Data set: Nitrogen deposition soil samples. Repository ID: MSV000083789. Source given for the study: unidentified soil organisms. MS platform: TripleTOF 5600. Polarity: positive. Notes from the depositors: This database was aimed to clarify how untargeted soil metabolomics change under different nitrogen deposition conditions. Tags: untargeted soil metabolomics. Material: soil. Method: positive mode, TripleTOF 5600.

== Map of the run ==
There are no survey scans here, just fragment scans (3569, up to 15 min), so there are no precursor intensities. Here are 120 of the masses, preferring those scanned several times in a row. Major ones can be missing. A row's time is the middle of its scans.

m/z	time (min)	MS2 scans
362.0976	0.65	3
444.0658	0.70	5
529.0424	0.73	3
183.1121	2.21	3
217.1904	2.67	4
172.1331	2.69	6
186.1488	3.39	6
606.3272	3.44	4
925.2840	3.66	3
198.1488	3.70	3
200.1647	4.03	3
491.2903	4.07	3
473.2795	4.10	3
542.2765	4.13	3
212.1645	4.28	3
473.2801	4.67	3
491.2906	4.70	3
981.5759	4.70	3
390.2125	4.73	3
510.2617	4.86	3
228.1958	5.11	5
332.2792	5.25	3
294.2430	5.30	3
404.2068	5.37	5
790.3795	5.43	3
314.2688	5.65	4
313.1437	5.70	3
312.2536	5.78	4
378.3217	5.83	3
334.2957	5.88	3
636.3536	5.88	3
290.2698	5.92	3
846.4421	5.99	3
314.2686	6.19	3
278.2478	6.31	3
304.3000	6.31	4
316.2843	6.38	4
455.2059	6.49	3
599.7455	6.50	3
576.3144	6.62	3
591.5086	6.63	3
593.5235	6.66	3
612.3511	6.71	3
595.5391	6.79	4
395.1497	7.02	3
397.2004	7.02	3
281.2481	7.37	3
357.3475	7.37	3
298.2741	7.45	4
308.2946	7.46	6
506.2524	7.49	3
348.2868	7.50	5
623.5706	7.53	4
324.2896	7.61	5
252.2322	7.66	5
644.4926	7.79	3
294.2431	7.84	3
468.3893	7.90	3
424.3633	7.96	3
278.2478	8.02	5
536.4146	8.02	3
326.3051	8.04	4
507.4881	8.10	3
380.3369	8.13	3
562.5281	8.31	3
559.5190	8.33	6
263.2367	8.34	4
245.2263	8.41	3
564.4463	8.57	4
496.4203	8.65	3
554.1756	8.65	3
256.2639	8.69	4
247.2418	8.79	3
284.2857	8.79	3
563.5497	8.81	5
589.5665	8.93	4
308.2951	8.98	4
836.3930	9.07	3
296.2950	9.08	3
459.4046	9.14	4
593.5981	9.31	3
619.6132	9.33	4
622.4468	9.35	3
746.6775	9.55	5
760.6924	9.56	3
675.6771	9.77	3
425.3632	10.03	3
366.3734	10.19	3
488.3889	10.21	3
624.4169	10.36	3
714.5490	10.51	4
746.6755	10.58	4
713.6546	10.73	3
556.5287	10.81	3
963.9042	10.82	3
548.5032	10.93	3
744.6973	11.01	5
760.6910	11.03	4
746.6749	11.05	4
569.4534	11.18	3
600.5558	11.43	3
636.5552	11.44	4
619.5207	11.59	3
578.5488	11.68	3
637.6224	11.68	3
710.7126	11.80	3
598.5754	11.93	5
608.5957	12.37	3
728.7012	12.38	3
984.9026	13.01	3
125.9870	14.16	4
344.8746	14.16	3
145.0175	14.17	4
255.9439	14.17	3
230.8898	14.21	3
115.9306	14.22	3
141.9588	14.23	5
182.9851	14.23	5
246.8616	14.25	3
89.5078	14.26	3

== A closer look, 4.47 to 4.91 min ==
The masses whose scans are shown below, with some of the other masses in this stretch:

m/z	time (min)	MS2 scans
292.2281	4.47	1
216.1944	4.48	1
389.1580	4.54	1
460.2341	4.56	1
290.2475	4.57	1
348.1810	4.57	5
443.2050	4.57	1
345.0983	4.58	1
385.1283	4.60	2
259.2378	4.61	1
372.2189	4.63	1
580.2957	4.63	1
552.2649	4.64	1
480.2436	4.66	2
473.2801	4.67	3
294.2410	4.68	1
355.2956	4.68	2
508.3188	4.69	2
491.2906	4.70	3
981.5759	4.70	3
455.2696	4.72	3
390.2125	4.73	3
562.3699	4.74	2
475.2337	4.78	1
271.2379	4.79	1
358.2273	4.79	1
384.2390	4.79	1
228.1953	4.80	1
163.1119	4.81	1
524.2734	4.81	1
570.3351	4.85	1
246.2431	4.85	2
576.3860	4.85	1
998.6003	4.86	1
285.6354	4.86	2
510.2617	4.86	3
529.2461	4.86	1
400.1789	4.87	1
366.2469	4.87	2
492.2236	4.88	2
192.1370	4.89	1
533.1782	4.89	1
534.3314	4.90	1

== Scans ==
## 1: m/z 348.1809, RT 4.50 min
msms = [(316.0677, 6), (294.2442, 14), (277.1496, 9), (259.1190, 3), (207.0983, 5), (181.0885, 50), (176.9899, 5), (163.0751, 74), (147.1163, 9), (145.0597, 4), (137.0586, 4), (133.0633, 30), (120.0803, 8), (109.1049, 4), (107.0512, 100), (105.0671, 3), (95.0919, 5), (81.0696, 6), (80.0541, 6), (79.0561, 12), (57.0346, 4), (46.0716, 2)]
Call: The ion is C19H26NO5+. This scan alone may not settle the call.
Peaks: m/z 81.0696 C6H9+; m/z 133.0633 C9H9O+; m/z 137.0586 C8H9O2+; m/z 147.1163 C11H15+; m/z 163.0751 C10H11O2+

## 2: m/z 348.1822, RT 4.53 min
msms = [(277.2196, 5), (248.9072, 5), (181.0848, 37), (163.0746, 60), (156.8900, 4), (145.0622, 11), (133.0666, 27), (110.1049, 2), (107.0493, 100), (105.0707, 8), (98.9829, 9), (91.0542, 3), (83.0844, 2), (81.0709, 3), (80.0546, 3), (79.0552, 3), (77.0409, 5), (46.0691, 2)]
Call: Tentatively OCC(O)COc1ccc(Cc2ccc(OCC3CO3)cc2)cc1 (C19H22O5, [M+NH4]+).
Peaks: m/z 105.0707 C8H9+; m/z 107.0493 C7H7O+; m/z 163.0746 C10H11O2+; m/z 181.0848 C10H13O3+
Candidates for C19H22O5 [M+NH4]+, with the chance of each: OCC(O)COc1ccc(Cc2ccc(OCC3CO3)cc2)cc1 60%; none of these 40%

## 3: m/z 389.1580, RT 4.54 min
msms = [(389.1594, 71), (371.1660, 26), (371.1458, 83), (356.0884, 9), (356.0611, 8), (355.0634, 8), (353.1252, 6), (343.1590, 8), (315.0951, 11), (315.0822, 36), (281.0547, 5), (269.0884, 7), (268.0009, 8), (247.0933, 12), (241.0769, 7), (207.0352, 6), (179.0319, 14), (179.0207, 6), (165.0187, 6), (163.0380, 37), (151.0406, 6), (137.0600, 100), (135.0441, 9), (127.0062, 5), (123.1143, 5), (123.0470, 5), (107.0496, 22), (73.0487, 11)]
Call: Losses from the precursor: H2O to 371.1458. Candidate ion formulas, none certain: C16H25N2O9+, score 0.17.

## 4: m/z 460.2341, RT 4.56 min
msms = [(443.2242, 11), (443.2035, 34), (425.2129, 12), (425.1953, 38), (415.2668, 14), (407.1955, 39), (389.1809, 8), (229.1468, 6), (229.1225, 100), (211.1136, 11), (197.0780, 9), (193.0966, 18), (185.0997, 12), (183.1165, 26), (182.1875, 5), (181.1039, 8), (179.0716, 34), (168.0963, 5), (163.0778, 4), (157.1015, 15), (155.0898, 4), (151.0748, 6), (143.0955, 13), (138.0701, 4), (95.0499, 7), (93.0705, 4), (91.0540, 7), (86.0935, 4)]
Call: Best ion formula, uncertain: C25H34NO7+.
Peaks: m/z 91.0540 C7H7+; m/z 95.0499 C6H7O+; m/z 151.0748 C9H11O2+; m/z 157.1015 C12H13+; m/z 179.0716 C10H11O3+; m/z 183.1165 C14H15+; m/z 211.1136 C15H15O+; m/z 229.1225 C15H17O2+; m/z 425.1953 C25H29O6+; m/z 443.2035 C25H31O7+

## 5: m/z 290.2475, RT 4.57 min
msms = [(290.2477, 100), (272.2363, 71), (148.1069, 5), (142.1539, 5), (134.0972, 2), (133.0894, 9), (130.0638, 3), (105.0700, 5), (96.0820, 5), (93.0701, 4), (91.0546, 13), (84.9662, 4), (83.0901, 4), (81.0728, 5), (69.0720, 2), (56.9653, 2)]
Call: Tentatively Preubetain B, CCCCCCCC1CC(O)C(Cc2ccccc2)N1C (C19H31NO, [M+H]+).
Peaks: m/z 91.0546 C7H7+; m/z 93.0701 C7H9+; m/z 96.0820 C6H10N+; m/z 105.0700 C8H9+; m/z 130.0638 C9H8N+; m/z 272.2363 C19H30N+; m/z 290.2477 C19H32NO+ (precursor)
Candidates for C19H31NO [M+H]+, with the chance of each: Preubetain B, CCCCCCCC1CC(O)C(Cc2ccccc2)N1C 62%; none of these 38%

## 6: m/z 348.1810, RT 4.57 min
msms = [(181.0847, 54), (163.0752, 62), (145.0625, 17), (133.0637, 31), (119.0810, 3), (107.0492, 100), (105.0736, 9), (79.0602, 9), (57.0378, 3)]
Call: Tentatively OCC(O)COc1ccc(Cc2ccc(OCC3CO3)cc2)cc1 (C19H22O5, [M+NH4]+).
Peaks: m/z 107.0492 C7H7O+; m/z 133.0637 C9H9O+; m/z 163.0752 C10H11O2+; m/z 181.0847 C10H13O3+
Candidates for C19H22O5 [M+NH4]+, with the chance of each: OCC(O)COc1ccc(Cc2ccc(OCC3CO3)cc2)cc1 61%; none of these 39%

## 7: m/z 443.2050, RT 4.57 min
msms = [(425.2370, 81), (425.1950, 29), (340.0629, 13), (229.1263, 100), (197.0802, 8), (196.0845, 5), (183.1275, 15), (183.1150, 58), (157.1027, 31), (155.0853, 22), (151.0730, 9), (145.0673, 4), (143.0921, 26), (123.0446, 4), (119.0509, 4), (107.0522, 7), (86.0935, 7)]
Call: Best ion formula, uncertain: C25H31O7+. This scan alone may not settle the call. Much of the strong signal is not assigned to this ion.

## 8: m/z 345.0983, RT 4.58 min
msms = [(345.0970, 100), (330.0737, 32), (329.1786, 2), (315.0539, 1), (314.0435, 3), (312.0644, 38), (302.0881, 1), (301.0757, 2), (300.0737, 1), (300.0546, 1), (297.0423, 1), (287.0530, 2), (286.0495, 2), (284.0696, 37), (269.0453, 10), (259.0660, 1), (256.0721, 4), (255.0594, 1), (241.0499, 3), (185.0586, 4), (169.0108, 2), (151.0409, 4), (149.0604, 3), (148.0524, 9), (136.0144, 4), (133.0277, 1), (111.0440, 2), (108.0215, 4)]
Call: Ion C18H17O7+, likely [M+H]+ of C18H16O7; structure open. Class: Flavonoids.
Peaks: m/z 111.0440 C6H7O2+; m/z 149.0604 C9H9O2+; m/z 185.0586 C12H9O2+; m/z 241.0499 C14H9O4+; m/z 269.0453 C15H9O5+; m/z 287.0530 C15H11O6+; m/z 345.0970 C18H17O7+ (precursor)
Candidates for C18H16O7 [M+H]+, with the chance of each: Cirsilineol, COc1cc(-c2cc(=O)c3c(O)c(OC)c(OC)cc3o2)ccc1O 50%; Eupatorin, COc1ccc(-c2cc(=O)c3c(O)c(OC)c(OC)cc3o2)cc1O 31%; none of these 19%

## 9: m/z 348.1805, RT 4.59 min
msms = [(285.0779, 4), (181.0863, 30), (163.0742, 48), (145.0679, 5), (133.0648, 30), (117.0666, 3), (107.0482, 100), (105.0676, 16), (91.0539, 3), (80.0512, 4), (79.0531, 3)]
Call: Tentatively OCC(O)COc1ccc(Cc2ccc(OCC3CO3)cc2)cc1 (C19H22O5, [M+NH4]+).
Peaks: m/z 107.0482 C7H7O+; m/z 133.0648 C9H9O+; m/z 163.0742 C10H11O2+; m/z 181.0863 C10H13O3+
Candidates for C19H22O5 [M+NH4]+, with the chance of each: OCC(O)COc1ccc(Cc2ccc(OCC3CO3)cc2)cc1 61%; none of these 39%

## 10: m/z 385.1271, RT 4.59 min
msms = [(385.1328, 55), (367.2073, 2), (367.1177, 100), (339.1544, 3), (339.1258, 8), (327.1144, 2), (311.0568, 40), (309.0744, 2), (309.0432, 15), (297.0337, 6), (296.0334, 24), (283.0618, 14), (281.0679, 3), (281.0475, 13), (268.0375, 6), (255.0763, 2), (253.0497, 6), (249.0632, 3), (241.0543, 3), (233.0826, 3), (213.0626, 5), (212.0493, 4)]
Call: Losses from the precursor: H2O to 367.1177. Candidate ion formulas, none certain: C19H18FN4O4+, score 0.40.

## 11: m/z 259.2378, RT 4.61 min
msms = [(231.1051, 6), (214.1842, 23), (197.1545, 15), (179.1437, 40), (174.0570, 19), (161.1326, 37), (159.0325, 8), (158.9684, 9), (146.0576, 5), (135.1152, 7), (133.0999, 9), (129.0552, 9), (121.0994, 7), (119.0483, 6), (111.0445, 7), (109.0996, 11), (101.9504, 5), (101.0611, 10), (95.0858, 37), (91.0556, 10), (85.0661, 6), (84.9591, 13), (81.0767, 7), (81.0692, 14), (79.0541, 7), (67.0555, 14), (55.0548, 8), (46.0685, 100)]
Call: By mass alone: 101.0611 C5H9O2+, 95.0858 C7H11+, 85.0661 C5H9O+, 55.0548 C4H7+.

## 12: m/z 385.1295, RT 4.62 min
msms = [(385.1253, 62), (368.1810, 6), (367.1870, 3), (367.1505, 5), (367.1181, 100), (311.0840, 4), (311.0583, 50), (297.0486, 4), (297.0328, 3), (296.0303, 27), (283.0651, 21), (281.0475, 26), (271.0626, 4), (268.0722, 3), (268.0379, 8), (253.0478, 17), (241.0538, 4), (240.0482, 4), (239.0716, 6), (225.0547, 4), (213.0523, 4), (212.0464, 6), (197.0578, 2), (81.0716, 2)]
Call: Ion C21H21O7+, likely [M+H]+ of C21H20O7; structure open.
Peaks: m/z 239.0716 C15H11O3+; m/z 253.0478 C15H9O4+; m/z 367.1181 C21H19O6+; m/z 385.1253 C21H21O7+ (precursor)

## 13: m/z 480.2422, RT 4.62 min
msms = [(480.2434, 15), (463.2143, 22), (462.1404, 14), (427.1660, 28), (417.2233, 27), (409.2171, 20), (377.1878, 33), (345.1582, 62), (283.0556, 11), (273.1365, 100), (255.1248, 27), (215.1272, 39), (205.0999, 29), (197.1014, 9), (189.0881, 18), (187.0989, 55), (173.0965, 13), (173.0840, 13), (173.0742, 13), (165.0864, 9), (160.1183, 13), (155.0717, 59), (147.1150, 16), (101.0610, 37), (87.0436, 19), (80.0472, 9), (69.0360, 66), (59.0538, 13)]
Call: The ion is C21H38NO11+. This scan alone may not settle the call.
Peaks: m/z 87.0436 C4H7O2+; m/z 101.0610 C5H9O2+; m/z 147.1150 C11H15+; m/z 155.0717 C8H11O3+; m/z 173.0965 C12H13O+; m/z 197.1014 C7H17O6+; m/z 205.0999 C16H13+; m/z 215.1272 C11H19O4+; m/z 463.2143 C21H35O11+; m/z 480.2434 C21H38NO11+ (precursor)

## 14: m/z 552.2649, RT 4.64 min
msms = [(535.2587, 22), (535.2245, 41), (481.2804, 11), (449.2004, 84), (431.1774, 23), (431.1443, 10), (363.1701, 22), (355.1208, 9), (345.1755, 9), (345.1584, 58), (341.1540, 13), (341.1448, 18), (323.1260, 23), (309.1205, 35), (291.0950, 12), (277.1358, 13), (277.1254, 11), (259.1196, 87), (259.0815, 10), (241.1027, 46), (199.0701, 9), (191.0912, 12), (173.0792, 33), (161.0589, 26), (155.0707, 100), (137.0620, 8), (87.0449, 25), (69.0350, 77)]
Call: The ion is C24H42NO13+.
Peaks: m/z 69.0350 C4H5O+; m/z 87.0449 C4H7O2+; m/z 155.0707 C8H11O3+; m/z 161.0589 C10H9O2+; m/z 173.0792 C8H13O4+; m/z 191.0912 C8H15O5+; m/z 241.1027 C19H13+; m/z 259.0815 C11H15O7+; m/z 277.1254 C12H21O7+; m/z 309.1205 C12H21O9+; m/z 341.1448 C13H25O10+; m/z 345.1755 C13H29O10+; m/z 355.1208 C13H23O11+; m/z 431.1774 C16H31O13+; m/z 449.2004 C20H33O11+

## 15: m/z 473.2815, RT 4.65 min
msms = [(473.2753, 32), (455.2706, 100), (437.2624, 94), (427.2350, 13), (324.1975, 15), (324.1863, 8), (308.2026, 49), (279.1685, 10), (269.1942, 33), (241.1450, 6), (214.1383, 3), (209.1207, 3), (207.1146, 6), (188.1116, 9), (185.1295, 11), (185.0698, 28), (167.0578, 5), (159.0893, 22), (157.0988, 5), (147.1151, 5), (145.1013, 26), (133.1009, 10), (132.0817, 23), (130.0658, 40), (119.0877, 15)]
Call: The ion is C30H37N2O3+. This ion alone may not settle the call.
Peaks: m/z 130.0658 C9H8N+; m/z 132.0817 C9H10N+; m/z 133.1009 C10H13+; m/z 145.1013 C11H13+; m/z 147.1151 C11H15+; m/z 185.0698 C11H9N2O+; m/z 185.1295 C9H17N2O2+; m/z 279.1685 C15H23N2O3+; m/z 308.2026 C21H26NO+; m/z 324.1975 C21H26NO2+; m/z 427.2350 C28H31N2O2+; m/z 437.2624 C30H33N2O+; m/z 455.2706 C30H35N2O2+; m/z 473.2753 C30H37N2O3+ (precursor)

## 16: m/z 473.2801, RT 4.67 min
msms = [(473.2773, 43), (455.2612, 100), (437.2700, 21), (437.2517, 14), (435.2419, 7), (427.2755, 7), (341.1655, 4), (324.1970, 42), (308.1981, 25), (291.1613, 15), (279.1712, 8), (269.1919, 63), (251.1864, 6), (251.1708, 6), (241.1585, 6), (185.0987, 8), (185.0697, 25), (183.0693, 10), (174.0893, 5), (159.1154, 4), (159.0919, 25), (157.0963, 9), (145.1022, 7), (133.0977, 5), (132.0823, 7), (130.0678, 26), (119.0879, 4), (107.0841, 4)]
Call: The ion is C30H37N2O3+. This ion alone may not settle the call.
Peaks: m/z 107.0841 C8H11+; m/z 132.0823 C9H10N+; m/z 133.0977 C5H13N2O2+; m/z 145.1022 C11H13+; m/z 157.0963 C7H13N2O2+; m/z 159.0919 C10H11N2+; m/z 159.1154 C12H15+; m/z 174.0893 C11H12NO+; m/z 185.0697 C11H9N2O+; m/z 241.1585 C17H21O+; m/z 269.1919 C19H25O+; m/z 308.1981 C21H26NO+; m/z 324.1970 C21H26NO2+; m/z 341.1655 C23H21N2O+; m/z 427.2755 C29H35N2O+; m/z 473.2773 C30H37N2O3+ (precursor)

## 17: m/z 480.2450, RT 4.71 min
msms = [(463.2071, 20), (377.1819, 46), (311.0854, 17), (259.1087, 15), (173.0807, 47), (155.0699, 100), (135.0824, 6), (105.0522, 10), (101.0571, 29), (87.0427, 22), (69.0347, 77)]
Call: Ion C21H38NO11+, likely [M+NH4]+ of C21H34O11; structure open.
Peaks: m/z 69.0347 C4H5O+; m/z 87.0427 C4H7O2+; m/z 155.0699 C8H11O3+; m/z 173.0807 C8H13O4+; m/z 259.1087 C19H15O+; m/z 377.1819 C17H29O9+
Candidates for C21H34O11 [M+NH4]+, with the chance of each: COC(=O)CC(C)OC(=O)CC(C)OC(=O)CC(C)OC(=O)CC(C)OC(=O)CC(C)O (in silico) 20%; none of these 80%

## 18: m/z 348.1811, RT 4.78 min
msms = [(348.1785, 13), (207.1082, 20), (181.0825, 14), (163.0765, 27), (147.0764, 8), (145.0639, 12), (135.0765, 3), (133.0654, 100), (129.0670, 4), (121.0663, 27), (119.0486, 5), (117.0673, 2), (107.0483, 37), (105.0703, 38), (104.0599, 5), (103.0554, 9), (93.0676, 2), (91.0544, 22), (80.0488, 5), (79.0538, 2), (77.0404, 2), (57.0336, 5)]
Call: The ion is C19H26NO5+.
Peaks: m/z 57.0336 C3H5O+; m/z 91.0544 C7H7+; m/z 103.0554 C8H7+; m/z 105.0703 C8H9+; m/z 107.0483 C7H7O+; m/z 119.0486 C8H7O+; m/z 121.0663 C8H9O+; m/z 133.0654 C9H9O+; m/z 145.0639 C10H9O+; m/z 163.0765 C10H11O2+; m/z 348.1785 C19H26NO5+ (precursor)

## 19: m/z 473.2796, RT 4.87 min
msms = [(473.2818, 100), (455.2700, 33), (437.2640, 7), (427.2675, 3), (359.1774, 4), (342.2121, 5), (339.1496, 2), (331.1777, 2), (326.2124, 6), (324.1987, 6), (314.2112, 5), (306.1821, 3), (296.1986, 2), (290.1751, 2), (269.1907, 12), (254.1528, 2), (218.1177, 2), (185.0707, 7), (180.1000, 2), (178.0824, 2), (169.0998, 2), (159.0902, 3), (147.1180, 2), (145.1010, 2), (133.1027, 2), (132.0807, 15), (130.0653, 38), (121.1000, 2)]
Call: The ion is C30H37N2O3+. This ion alone may not settle the call.
Peaks: m/z 121.1000 C9H13+; m/z 130.0653 C9H8N+; m/z 132.0807 C9H10N+; m/z 145.1010 C11H13+; m/z 147.1180 C11H15+; m/z 159.0902 C10H11N2+; m/z 169.0998 C13H13+; m/z 180.1000 C10H14NO2+; m/z 185.0707 C11H9N2O+; m/z 218.1177 C13H16NO2+; m/z 254.1528 C17H20NO+; m/z 269.1907 C19H25O+; m/z 290.1751 C17H24NO3+; m/z 296.1986 C20H26NO+; m/z 306.1821 C21H24NO+; m/z 314.2112 C20H28NO2+; m/z 324.1987 C21H26NO2+; m/z 326.2124 C21H28NO2+; m/z 331.1777 C22H23N2O+; m/z 455.2700 C30H35N2O2+; m/z 473.2818 C30H37N2O3+ (precursor)

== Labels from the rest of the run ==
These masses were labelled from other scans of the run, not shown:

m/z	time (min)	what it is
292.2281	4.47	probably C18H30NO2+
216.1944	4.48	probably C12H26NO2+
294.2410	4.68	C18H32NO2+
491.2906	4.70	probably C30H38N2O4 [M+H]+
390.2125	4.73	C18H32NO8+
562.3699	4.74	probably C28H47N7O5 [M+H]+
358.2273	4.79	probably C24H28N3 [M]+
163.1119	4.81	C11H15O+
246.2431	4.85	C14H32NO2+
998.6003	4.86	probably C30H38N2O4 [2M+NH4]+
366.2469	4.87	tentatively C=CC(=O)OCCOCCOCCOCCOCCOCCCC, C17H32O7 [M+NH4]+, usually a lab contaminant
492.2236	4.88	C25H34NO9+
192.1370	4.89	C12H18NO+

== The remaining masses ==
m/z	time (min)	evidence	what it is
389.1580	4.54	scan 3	unknown
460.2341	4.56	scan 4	tentatively C25H34NO7+
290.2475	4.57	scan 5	tentatively Preubetain B, C19H31NO [M+H]+
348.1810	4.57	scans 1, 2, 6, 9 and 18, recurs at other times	tentatively OCC(O)COc1ccc(Cc2ccc(OCC3CO3)cc2)cc1, C19H22O5 [M+NH4]+ (perhaps background, or a peak's tail)
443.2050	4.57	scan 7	tentatively C25H31O7+ (the spectrum may be mixed)
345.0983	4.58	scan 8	probably C18H16O7 [M+H]+
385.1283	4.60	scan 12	probably C21H20O7 [M+H]+
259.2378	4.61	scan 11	unknown
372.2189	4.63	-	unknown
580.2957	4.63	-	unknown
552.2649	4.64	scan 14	C24H42NO13+
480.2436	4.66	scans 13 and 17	probably C21H34O11 [M+NH4]+
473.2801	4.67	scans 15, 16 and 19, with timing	probably [M+H-H2O]+ of the molecule that gives 491.2906 (C30H38N2O4)
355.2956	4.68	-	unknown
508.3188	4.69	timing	probably [M+NH4]+ of the molecule that gives 491.2906 (C30H38N2O4)
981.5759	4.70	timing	probably [2M+H]+ of the molecule that gives 491.2906 (C30H38N2O4)
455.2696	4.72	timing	probably [M+H-2H2O]+ of the molecule that gives 491.2906 (C30H38N2O4)
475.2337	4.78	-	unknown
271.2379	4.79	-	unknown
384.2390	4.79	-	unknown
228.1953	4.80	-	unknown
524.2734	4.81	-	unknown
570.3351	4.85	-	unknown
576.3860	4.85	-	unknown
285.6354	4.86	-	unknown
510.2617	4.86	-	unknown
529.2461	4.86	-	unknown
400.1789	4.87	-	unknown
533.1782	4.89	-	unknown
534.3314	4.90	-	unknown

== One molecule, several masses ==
- At 4.70 min, 5 masses probably come from one molecule, C30H38N2O4: 491.2906 [M+H]+, 508.3188 [M+NH4]+, 473.2801 [M+H-H2O]+, 455.2696 [M+H-2H2O]+ and 981.5759 [2M+H]+.